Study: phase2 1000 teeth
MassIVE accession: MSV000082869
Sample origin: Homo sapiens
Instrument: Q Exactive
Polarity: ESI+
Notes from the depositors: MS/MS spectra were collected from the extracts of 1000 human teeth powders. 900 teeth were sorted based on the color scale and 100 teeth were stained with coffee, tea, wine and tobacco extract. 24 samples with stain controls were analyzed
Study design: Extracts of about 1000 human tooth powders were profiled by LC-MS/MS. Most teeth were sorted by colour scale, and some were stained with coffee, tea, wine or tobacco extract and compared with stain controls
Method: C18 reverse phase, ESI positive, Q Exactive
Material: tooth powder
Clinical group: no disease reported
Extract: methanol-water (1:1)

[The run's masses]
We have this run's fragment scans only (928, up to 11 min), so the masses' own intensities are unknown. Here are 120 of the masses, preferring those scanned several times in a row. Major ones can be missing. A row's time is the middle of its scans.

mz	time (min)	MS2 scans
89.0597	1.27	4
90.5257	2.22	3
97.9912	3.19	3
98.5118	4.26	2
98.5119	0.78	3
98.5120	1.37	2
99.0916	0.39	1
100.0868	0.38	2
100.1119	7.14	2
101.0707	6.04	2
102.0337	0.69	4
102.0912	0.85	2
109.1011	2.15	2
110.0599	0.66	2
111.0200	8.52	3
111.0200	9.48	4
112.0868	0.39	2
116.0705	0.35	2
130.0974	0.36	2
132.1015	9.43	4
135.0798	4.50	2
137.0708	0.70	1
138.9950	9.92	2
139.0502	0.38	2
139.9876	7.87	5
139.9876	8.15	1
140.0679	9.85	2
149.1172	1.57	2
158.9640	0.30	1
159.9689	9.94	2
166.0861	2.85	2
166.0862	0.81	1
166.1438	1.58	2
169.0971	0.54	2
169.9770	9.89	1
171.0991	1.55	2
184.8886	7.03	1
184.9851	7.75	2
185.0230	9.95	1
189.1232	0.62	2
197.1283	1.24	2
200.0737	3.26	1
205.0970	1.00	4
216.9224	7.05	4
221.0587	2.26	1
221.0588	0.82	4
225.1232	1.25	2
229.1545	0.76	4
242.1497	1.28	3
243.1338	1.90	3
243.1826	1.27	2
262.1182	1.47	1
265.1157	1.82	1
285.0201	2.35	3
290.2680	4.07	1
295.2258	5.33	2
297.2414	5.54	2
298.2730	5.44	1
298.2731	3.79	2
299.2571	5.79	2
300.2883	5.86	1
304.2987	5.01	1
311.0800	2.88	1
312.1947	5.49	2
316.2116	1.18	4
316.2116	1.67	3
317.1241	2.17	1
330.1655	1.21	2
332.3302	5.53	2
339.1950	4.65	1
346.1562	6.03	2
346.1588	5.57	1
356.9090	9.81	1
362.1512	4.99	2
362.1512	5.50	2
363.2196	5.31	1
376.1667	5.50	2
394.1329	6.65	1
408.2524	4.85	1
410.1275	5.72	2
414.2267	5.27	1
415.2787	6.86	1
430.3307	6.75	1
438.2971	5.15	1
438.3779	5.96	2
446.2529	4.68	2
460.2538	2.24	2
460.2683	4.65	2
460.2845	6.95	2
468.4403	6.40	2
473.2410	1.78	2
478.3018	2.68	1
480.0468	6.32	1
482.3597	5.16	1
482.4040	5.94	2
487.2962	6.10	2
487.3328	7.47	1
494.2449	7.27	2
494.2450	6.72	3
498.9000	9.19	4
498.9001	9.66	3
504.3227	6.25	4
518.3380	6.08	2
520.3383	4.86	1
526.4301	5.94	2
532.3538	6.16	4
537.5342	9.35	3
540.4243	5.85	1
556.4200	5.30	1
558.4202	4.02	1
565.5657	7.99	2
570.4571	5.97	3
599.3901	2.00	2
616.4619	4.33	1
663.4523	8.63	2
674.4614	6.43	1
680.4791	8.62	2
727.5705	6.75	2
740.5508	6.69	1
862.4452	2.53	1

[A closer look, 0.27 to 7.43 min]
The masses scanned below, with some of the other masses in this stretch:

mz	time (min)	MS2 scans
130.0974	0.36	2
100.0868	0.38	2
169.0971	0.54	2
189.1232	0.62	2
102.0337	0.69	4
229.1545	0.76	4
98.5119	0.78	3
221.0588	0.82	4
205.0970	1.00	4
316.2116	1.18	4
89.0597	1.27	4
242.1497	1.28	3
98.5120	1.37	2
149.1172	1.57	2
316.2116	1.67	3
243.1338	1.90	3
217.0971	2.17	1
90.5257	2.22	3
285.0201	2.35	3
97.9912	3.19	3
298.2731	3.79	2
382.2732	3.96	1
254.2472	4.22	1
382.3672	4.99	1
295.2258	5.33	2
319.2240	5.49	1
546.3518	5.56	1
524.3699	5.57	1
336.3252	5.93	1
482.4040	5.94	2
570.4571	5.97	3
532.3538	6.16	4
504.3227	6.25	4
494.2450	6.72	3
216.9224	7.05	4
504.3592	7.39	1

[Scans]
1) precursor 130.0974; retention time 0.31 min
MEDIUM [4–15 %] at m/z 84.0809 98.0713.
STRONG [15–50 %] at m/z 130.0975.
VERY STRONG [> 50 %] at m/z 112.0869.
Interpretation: Ion formula C5H12N3O+; adduct and structure open.
Peak assignments:
  130.0975 C5H12N3O+ precursor
  112.0869 C5H10N3+ loss of H2O
  98.0713 C4H8N3+ loss of CH4O

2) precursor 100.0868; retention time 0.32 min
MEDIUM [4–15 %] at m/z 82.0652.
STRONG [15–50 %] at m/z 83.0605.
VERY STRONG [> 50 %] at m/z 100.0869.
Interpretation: C4H10N3+; most likely C4H9N3 as [M+H]+. No structure assigned.
Peak assignments:
  100.0869 C4H10N3+ precursor
  83.0605 C4H7N2+ loss of NH3

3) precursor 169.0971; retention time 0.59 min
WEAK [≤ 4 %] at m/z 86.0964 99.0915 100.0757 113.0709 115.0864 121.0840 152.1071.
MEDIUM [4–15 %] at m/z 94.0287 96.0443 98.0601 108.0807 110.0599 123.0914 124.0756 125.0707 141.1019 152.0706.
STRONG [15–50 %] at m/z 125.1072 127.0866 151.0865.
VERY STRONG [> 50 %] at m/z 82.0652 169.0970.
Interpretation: Ion formula C8H13N2O2+; adduct and structure open.
Peak assignments:
  169.0970 C8H13N2O2+ precursor
  152.0706 C8H10NO2+ loss of NH3
  151.0865 C8H11N2O+ loss of H2O
  141.1019 C7H13N2O+ loss of CO
  127.0866 C6H11N2O+ loss of C2H2O
  125.1072 C7H13N2+ loss of CO2
  125.0707 C6H9N2O+ loss of C2H4O
  124.0756 C7H10NO+ loss of CH3NO
  123.0914 C7H11N2+ loss of CH2O2
  115.0864 C5H11N2O+ loss of C3H2O
  113.0709 C5H9N2O+ loss of C3H4O
  110.0599 C6H8NO+ loss of C2H5NO
  108.0807 C7H10N+ loss of CH3NO2
  100.0757 C5H10NO+ loss of C3H3NO
  99.0915 C5H11N2+ loss of C3H2O2
  98.0601 C5H8NO+ loss of C3H5NO
  96.0443 C5H6NO+ loss of C3H7NO
  94.0287 C5H4NO+ loss of C3H9NO
  86.0964 C5H12N+ loss of C3HNO2
  82.0652 C5H8N+ loss of C3H5NO2

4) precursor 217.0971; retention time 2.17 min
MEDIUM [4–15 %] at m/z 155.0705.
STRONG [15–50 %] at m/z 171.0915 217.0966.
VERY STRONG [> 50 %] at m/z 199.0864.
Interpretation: C12H13N2O2+; most likely C12H12N2O2 as [M+H]+. No structure assigned.
Peak assignments:
  217.0966 C12H13N2O2+ precursor
  199.0864 C12H11N2O+ loss of H2O
  171.0915 C11H11N2+ loss of CH2O2

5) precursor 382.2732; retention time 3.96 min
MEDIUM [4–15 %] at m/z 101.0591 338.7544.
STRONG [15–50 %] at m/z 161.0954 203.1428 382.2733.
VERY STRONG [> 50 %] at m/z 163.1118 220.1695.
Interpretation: Ion formula C25H36NO2+; adduct and structure open.
Peak assignments:
  382.2733 C25H36NO2+ precursor
  220.1695 C14H22NO+
  203.1428 C14H19O+
  163.1118 C11H15O+
  161.0954 C11H13O+
  101.0591 C5H9O2+

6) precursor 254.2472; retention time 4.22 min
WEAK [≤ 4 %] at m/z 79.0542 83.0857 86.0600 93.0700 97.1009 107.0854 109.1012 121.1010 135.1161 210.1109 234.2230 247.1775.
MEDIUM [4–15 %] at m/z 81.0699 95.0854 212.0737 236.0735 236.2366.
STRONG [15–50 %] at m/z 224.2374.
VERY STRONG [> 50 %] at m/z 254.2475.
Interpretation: Ion formula C16H32NO+; adduct and structure open.
Peak assignments:
  254.2475 C16H32NO+ precursor
  236.2366 C16H30N+ loss of H2O
  224.2374 C15H30N+ loss of CH2O
  135.1161 C10H15+
  121.1010 C9H13+
  109.1012 C8H13+
  107.0854 C8H11+
  97.1009 C7H13+
  95.0854 C7H11+
  93.0700 C7H9+
  86.0600 C4H8NO+
  83.0857 C6H11+
  81.0699 C6H9+
  79.0542 C6H7+

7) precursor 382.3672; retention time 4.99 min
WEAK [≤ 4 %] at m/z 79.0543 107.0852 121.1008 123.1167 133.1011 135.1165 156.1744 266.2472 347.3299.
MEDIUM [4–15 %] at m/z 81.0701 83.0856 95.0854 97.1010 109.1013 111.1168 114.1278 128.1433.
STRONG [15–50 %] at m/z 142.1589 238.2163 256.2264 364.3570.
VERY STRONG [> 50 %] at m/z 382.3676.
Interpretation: C24H48NO2+; most likely C24H47NO2 as [M+H]+. No structure assigned.
Peak assignments:
  382.3676 C24H48NO2+ precursor
  364.3570 C24H46NO+ loss of H2O
  347.3299 C24H43O+ loss of H2O + NH3
  266.2472 C17H32NO+
  256.2264 C15H30NO2+
  238.2163 C15H28NO+
  156.1744 C10H22N+
  142.1589 C9H20N+
  135.1165 C10H15+
  133.1011 C10H13+
  128.1433 C8H18N+
  123.1167 C9H15+
  121.1008 C9H13+
  114.1278 C7H16N+
  111.1168 C8H15+
  109.1013 C8H13+
  107.0852 C8H11+
  97.1010 C7H13+
  95.0854 C7H11+
  83.0856 C6H11+
  81.0701 C6H9+
  79.0543 C6H7+

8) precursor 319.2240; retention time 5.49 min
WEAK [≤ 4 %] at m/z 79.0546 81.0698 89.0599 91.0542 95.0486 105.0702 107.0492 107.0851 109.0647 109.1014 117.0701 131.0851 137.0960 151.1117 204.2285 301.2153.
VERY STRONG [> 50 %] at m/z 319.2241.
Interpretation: Ion formula C18H32NaO3+; adduct and structure open. Another ion of the same compound would help confirm this.
Peak assignments:
  319.2241 C18H32NaO3+ precursor
  151.1117 C10H15O+
  137.0960 C9H13O+
  131.0851 C10H11+
  117.0701 C9H9+
  109.1014 C8H13+
  109.0647 C7H9O+
  107.0851 C8H11+
  107.0492 C7H7O+
  105.0702 C8H9+
  95.0486 C6H7O+
  91.0542 C7H7+
  81.0698 C6H9+
  79.0546 C6H7+

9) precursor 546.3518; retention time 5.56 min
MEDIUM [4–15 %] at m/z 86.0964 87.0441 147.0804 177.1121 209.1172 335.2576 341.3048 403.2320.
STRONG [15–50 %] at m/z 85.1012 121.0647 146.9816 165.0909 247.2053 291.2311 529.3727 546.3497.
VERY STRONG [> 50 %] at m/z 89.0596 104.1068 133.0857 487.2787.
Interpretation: C26H54NO7P, [M+Na]+: LPC 18:0 or an isomer (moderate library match).
Peak assignments:
  546.3497 C26H54NNaO7P+ precursor
  487.2787 C23H45NaO7P+ loss of C3H9N
  341.3048 C21H41O3+
  146.9816 C2H5NaO4P+
  104.1068 C5H14NO+
  87.0441 C4H7O2+
  86.0964 C5H12N+
  85.1012 C6H13+

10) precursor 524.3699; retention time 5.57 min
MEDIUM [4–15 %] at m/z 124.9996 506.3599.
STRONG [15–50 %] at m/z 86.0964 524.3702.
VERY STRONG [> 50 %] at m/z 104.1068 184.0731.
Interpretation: Elutes with scan 9, and together they fit one molecule, C26H54NO7P, as [M+Na]+ there and [M+H]+ here. [M+H]+ of LPC 18:0, C26H54NO7P (rule-based lipid annotation).
Peak assignments:
  524.3702 C26H55NO7P+ precursor
  506.3599 C26H53NO6P+ loss of H2O
  184.0731 C5H15NO4P+
  124.9996 C2H6O4P+
  104.1068 C5H14NO+
  86.0964 C5H12N+

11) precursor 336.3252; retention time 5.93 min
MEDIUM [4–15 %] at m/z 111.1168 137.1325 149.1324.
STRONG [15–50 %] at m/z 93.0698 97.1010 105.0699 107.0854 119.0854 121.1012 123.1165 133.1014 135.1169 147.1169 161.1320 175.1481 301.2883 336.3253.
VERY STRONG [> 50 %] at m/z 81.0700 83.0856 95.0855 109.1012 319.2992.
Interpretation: C22H42NO+; most likely C22H41NO as [M+H]+. No structure assigned.
Peak assignments:
  336.3253 C22H42NO+ precursor
  319.2992 C22H39O+ loss of NH3
  301.2883 C22H37+ loss of H2O + NH3
  175.1481 C13H19+
  161.1320 C12H17+
  149.1324 C11H17+
  147.1169 C11H15+
  137.1325 C10H17+
  135.1169 C10H15+
  133.1014 C10H13+
  123.1165 C9H15+
  121.1012 C9H13+
  119.0854 C9H11+
  111.1168 C8H15+
  109.1012 C8H13+
  107.0854 C8H11+
  105.0699 C8H9+
  97.1010 C7H13+
  95.0855 C7H11+
  93.0698 C7H9+
  83.0856 C6H11+
  81.0700 C6H9+

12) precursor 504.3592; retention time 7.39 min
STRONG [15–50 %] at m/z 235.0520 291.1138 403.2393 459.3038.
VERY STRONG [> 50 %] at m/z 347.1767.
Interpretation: Ion formula C30H51NO3P+; adduct and structure open. Another ion of the same compound would help confirm this.
Peak assignments:
  459.3038 C28H44O3P+ loss of C2H7N
  403.2393 C24H36O3P+
  347.1767 C20H28O3P+
  291.1138 C16H20O3P+
  235.0520 C12H12O3P+

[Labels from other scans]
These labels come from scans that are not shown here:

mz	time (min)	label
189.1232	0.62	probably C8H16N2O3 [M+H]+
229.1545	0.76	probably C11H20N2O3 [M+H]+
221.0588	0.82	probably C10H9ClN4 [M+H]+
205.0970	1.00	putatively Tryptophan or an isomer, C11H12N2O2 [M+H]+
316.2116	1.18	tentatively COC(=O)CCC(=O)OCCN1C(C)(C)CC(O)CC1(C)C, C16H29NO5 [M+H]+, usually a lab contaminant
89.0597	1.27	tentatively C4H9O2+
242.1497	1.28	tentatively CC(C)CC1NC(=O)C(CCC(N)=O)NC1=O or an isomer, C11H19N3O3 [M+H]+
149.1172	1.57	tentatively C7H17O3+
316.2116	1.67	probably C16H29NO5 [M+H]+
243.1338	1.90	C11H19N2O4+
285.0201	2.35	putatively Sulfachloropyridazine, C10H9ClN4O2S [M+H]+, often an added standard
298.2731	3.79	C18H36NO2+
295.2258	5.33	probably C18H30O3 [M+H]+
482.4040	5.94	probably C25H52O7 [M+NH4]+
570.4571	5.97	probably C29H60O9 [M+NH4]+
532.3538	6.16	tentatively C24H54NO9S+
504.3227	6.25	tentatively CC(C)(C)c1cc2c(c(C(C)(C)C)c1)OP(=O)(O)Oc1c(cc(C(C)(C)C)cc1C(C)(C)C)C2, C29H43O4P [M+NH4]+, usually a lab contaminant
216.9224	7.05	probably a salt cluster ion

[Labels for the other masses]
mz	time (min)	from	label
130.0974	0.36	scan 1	C5H12N3O+
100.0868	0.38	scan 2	probably C4H9N3 [M+H]+
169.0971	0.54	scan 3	C8H13N2O2+
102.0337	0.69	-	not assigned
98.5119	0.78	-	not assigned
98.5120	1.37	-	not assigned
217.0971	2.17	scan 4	probably C12H12N2O2 [M+H]+
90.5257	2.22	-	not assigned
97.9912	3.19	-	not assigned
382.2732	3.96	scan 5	C25H36NO2+
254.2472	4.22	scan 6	C16H32NO+
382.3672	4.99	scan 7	probably C24H47NO2 [M+H]+
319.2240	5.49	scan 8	probably C18H32NaO3+
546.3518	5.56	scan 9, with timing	probably [M+Na]+ of the molecule that gives 524.3699 (LPC 18:0)
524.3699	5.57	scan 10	LPC 18:0, C26H54NO7P [M+H]+
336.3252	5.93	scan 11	probably C22H41NO [M+H]+
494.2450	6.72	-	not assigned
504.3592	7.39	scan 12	probably C30H51NO3P+

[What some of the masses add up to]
- At 5.57 min, 2 masses probably come from one molecule, LPC 18:0 (C26H54NO7P): 524.3699 [M+H]+ and 546.3518 [M+Na]+.